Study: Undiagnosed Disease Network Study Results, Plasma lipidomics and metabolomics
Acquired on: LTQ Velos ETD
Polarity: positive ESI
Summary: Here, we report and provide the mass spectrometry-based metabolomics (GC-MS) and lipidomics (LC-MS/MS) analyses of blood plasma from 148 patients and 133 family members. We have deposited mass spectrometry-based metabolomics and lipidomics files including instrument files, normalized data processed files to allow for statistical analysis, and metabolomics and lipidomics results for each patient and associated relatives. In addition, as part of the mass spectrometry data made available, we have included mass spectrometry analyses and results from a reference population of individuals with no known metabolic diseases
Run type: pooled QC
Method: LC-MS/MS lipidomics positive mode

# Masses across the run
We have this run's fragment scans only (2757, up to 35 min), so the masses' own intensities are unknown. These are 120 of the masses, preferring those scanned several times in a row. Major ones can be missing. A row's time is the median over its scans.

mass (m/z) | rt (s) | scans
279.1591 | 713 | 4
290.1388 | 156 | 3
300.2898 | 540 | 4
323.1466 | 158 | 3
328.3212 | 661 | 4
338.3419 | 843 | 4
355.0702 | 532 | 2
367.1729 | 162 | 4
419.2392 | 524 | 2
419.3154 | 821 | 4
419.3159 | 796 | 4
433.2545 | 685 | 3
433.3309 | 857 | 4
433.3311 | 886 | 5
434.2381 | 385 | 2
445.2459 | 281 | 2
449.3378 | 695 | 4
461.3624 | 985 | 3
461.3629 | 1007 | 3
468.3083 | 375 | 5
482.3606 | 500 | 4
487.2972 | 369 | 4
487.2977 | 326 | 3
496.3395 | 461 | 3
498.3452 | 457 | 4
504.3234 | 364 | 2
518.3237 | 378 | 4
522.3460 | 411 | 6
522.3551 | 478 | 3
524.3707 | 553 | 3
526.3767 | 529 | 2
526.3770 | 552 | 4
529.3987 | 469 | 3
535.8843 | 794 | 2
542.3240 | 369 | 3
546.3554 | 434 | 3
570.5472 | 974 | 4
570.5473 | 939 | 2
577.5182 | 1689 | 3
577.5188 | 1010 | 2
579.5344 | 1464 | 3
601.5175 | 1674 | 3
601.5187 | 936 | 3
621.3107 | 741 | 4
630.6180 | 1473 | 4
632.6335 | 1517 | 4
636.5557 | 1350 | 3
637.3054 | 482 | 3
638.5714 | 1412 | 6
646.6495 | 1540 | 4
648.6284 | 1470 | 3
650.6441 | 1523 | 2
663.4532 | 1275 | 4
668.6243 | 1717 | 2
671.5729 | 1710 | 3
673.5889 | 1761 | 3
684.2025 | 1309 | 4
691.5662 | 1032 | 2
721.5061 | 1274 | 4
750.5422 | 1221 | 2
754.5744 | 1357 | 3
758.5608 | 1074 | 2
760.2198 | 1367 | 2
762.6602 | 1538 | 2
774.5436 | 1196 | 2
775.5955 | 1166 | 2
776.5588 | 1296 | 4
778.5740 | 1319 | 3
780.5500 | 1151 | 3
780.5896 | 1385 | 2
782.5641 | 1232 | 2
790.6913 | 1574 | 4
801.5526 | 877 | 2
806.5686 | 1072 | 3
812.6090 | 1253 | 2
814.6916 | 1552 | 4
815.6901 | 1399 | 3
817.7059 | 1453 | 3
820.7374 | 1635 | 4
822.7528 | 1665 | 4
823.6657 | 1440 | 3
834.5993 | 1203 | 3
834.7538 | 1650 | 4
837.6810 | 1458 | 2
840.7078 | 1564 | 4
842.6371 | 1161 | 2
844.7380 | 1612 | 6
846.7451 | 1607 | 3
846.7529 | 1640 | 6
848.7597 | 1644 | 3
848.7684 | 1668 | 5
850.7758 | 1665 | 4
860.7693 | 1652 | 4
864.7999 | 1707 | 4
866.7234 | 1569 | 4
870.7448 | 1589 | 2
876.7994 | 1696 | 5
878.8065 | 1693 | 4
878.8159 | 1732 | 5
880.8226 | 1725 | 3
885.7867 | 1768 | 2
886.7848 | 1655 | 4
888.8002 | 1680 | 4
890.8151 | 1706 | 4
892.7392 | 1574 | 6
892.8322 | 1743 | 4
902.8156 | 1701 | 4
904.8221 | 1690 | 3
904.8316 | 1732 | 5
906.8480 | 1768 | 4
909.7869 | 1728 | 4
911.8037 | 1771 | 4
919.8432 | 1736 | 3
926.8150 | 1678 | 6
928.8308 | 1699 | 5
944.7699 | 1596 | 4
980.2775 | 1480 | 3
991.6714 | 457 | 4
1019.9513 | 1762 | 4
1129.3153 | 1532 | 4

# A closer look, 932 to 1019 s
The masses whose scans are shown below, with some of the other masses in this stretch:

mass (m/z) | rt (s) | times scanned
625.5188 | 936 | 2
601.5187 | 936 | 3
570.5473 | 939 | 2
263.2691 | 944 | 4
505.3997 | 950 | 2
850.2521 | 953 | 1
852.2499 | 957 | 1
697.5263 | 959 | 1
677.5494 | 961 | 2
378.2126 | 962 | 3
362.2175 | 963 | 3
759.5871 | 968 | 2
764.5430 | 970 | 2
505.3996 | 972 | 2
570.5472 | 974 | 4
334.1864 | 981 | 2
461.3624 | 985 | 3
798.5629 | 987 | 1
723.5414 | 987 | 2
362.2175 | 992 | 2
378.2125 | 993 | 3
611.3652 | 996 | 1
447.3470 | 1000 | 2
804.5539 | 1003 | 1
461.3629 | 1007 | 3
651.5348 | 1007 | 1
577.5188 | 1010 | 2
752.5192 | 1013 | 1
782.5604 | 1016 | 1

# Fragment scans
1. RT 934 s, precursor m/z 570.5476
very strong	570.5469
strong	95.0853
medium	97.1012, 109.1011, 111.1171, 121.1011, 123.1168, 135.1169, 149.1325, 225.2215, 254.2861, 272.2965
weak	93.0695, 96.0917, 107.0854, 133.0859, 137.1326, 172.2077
By mass alone: 149.1325 C11H17+, 137.1326 C10H17+, 135.1169 C10H15+, 133.0859 C6H13O3+, 123.1168 C9H15+, 121.1011 C9H13+, 111.1171 C8H15+, 109.1011 C8H13+, 107.0854 C8H11+, 97.1012 C7H13+, 95.0853 C7H11+, 93.0695 C7H9+. No formula scored well. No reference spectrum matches.

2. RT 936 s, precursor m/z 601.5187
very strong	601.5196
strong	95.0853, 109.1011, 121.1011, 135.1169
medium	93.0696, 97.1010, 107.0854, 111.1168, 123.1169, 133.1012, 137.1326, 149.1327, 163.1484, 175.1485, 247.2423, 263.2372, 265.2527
Ion C39H69O4+, likely [M+H-H2O]+ of C39H70O5; structure open.
Fragment ions:
93.0696 C7H9+
95.0853 C7H11+
97.1010 C7H13+
107.0854 C8H11+
109.1011 C8H13+
111.1168 C8H15+
121.1011 C9H13+
123.1169 C9H15+
133.1012 C10H13+
135.1169 C10H15+
137.1326 C10H17+
149.1327 C11H17+
163.1484 C12H19+
175.1485 C13H19+
247.2423 C18H31+
263.2372 C18H31O+
265.2527 C18H33O+
601.5196 C39H69O4+ precursor

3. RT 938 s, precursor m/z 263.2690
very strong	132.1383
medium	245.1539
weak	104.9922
Tentative composition C14H35N2O2+.
Fragment ions:
132.1383 C7H18NO+

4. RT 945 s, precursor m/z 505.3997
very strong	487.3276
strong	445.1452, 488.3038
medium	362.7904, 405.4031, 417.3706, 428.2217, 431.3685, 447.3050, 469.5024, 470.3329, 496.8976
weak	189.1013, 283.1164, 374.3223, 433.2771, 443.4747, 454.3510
Tentative composition C30H53N2O4+. This scan alone may not settle the call.

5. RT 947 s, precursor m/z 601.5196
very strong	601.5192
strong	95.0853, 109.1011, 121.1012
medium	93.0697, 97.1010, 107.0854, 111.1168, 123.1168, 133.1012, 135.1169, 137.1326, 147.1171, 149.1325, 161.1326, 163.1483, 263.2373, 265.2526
Ion C39H69O4+, likely [M+H-H2O]+ of C39H70O5; structure open.
Fragment ions:
93.0697 C7H9+
95.0853 C7H11+
97.1010 C7H13+
107.0854 C8H11+
109.1011 C8H13+
111.1168 C8H15+
121.1012 C9H13+
123.1168 C9H15+
133.1012 C10H13+
135.1169 C10H15+
137.1326 C10H17+
147.1171 C11H15+
149.1325 C11H17+
161.1326 C12H17+
163.1483 C12H19+
263.2373 C18H31O+
265.2526 C18H33O+
601.5192 C39H69O4+ precursor

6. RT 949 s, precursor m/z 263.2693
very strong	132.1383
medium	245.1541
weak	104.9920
Tentative composition C14H35N2O2+.
Fragment ions:
132.1383 C7H18NO+

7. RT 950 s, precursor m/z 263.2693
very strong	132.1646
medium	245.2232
Tentative composition C14H35N2O2+. This scan alone may not settle the call. Much of the strong signal is not assigned to this ion.

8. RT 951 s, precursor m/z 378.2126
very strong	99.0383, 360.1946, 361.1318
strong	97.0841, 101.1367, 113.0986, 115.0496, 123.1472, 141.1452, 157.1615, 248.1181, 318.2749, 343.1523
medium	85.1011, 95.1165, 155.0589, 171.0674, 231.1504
By mass alone: 115.0496 C4H7N2O2+, 85.1011 C6H13+. No formula scored well. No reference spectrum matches.

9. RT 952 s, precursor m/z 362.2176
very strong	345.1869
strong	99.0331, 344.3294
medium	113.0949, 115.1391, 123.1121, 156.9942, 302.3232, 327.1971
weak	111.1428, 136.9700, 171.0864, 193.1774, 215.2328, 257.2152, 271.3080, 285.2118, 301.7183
Tentative composition C17H32NO7+. This scan alone may not settle the call.

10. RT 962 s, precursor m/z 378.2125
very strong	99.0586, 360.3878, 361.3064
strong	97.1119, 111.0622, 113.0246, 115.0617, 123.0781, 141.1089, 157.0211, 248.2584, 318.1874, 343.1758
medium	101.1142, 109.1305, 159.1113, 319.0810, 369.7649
Tentative composition C17H32NO8+. This scan alone may not settle the call.

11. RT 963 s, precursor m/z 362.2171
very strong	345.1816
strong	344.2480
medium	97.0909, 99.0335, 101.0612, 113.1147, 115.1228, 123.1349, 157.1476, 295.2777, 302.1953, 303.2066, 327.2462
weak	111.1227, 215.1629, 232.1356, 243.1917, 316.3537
Composition C17H32NO7+; not identified further. This scan alone may not settle the call.

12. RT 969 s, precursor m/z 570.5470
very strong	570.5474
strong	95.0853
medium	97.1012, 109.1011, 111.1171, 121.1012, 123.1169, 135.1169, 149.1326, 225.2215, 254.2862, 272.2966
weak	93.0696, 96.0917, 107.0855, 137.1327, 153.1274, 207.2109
By mass alone: 153.1274 C10H17O+, 149.1326 C11H17+, 137.1327 C10H17+, 135.1169 C10H15+, 123.1169 C9H15+, 121.1012 C9H13+, 111.1171 C8H15+, 109.1011 C8H13+, 107.0855 C8H11+, 97.1012 C7H13+, 95.0853 C7H11+, 93.0696 C7H9+. No formula scored well. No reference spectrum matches.

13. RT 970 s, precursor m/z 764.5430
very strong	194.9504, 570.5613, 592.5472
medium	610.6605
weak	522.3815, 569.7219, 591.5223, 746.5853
Tentative composition C40H79NO10P+. This scan alone may not settle the call.

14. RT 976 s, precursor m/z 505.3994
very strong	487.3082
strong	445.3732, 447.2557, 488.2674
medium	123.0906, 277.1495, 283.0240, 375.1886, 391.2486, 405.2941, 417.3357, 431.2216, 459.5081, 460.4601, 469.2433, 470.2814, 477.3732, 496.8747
Tentative composition C30H53N2O4+. This scan alone may not settle the call.

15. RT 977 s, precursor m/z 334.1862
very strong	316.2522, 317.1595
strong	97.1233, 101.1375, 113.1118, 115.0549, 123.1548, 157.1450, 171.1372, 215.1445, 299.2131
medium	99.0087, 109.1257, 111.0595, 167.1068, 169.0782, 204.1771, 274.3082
Precursor loses NH3 to 317.1595. By mass alone: 157.1450 C7H17N4+. No formula scored well. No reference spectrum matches.

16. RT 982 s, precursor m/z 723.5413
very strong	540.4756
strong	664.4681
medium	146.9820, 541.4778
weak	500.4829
A weak lead: SM 34:2;O2, C39H77N2O6P, [M+Na]+.
Fragment ions:
146.9820 C2H5NaO4P+
664.4681 C36H68NNaO6P+ (C3H9N lost)

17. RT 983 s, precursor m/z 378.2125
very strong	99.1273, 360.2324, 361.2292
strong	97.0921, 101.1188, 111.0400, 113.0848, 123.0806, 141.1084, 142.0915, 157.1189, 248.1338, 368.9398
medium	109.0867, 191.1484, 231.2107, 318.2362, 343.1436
Tentative composition C17H32NO8+. This scan alone may not settle the call.

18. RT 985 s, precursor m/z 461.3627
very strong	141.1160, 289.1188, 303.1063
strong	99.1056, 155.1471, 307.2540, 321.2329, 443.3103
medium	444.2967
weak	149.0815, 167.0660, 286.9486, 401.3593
Tentative composition C29H49O4+. This scan alone may not settle the call. Much of the strong signal is not assigned to this ion.

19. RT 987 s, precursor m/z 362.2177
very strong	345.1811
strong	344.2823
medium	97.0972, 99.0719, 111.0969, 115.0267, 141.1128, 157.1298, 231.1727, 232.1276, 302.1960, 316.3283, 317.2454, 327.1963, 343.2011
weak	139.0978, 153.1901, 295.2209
Tentative composition C17H32NO7+. This scan alone may not settle the call.

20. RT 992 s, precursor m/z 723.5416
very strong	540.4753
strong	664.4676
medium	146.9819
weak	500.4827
A weak lead: SM 34:2;O2, C39H77N2O6P, [M+Na]+.
Fragment ions:
146.9819 C2H5NaO4P+
664.4676 C36H68NNaO6P+ (C3H9N lost)

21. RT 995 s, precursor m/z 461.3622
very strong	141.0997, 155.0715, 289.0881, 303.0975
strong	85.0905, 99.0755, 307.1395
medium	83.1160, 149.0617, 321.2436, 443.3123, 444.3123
Tentative composition C29H49O4+. This scan alone may not settle the call. Much of the strong signal is not assigned to this ion.

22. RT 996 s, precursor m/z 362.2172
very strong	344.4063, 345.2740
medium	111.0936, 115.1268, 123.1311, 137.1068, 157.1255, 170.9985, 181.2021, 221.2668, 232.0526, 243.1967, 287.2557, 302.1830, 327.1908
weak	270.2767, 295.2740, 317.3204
Composition C17H32NO7+; not identified further. This scan alone may not settle the call.

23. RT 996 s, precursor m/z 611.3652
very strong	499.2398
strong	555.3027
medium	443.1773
Tentative composition C40H52O3P+.
Ranked candidates for C40H51O3P [M+H]+:
CC(C)(C)c1ccc(OP(Oc2ccc(-c3ccccc3)cc2)Oc2ccc(C(C)(C)C)cc2C(C)(C)C)c(C(C)(C)C)c1 (in silico): 10%
none of these: 90%
Fragment ions:
443.1773 C28H28O3P+
499.2398 C32H36O3P+
555.3027 C36H44O3P+ (C4H8 lost)

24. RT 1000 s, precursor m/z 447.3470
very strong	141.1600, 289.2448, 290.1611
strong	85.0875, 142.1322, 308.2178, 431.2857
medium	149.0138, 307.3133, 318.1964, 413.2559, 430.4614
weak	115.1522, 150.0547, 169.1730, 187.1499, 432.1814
Tentative composition C28H47O4+. This scan alone may not settle the call. Much of the strong signal is not assigned to this ion.

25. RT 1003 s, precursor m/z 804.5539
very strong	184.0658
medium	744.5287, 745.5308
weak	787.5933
Tentative composition C46H79NO8P+. This scan alone may not settle the call.

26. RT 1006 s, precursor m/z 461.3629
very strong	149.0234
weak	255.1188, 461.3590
Ion C29H49O4+, likely [M+H]+ of C29H48O4; structure open. This scan alone may not settle the call.
Ranked candidates for C29H48O4 [M+H]+:
1-O-decyl 2-O-undecyl benzene-1,2-dicarboxylate, CCCCCCCCCCCOC(=O)c1ccccc1C(=O)OCCCCCCCCCC: 21%
2-henicosoxycarbonylbenzoic acid, CCCCCCCCCCCCCCCCCCCCCOC(=O)c1ccccc1C(=O)O: 10%
none of these: 69%
Fragment ions:
149.0234 C8H5O3+
461.3590 C29H49O4+ precursor

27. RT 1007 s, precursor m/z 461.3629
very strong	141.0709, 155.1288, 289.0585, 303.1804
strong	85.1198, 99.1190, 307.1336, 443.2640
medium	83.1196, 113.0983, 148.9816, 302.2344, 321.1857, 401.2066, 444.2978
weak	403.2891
Composition C29H49O4+; not identified further. This scan alone may not settle the call. Much of the strong signal is not assigned to this ion.

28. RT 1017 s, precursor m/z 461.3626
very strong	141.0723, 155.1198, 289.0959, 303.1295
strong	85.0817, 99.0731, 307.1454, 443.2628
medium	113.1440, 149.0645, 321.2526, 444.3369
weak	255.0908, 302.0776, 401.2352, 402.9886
Tentative composition C29H49O4+. This scan alone may not settle the call. Much of the strong signal is not assigned to this ion.

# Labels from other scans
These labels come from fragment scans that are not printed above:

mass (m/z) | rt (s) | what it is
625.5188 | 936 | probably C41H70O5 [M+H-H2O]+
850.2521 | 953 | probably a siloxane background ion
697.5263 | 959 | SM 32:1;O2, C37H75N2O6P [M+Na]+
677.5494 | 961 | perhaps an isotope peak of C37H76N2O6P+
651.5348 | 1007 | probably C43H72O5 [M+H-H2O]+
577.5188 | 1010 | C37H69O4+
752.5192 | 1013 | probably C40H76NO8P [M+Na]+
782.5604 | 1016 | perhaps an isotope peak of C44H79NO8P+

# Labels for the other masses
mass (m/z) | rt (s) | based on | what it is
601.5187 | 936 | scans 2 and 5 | probably C39H70O5 [M+H-H2O]+
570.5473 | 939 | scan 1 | unlabelled
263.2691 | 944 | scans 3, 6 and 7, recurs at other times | tentatively C14H35N2O2+ (perhaps background, or a peak's tail)
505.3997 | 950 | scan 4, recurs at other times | tentatively C30H53N2O4+ (perhaps background, or a peak's tail)
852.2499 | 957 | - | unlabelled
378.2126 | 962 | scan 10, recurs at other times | tentatively C17H32NO8+ (perhaps background, or a peak's tail)
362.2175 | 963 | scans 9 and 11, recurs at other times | tentatively C17H32NO7+ (perhaps background, or a peak's tail)
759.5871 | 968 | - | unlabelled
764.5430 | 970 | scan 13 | tentatively C40H79NO10P+
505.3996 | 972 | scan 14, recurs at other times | tentatively C30H53N2O4+ (perhaps background, or a peak's tail)
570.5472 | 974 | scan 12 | unlabelled
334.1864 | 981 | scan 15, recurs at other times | unlabelled (perhaps background, or a peak's tail)
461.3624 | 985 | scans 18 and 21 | tentatively C29H49O4+ (the spectrum may be mixed)
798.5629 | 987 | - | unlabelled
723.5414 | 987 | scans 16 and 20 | tentatively SM 34:2;O2, C39H77N2O6P [M+Na]+
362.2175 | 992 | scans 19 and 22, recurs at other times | tentatively C17H32NO7+ (perhaps background, or a peak's tail)
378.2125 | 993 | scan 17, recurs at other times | tentatively C17H32NO8+ (perhaps background, or a peak's tail)
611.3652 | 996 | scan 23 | tentatively C40H52O3P+
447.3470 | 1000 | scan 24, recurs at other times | tentatively C28H47O4+ (the spectrum may be mixed) (perhaps background, or a peak's tail)
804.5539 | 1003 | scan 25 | tentatively C46H79NO8P+
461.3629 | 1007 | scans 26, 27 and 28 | probably C29H48O4 [M+H]+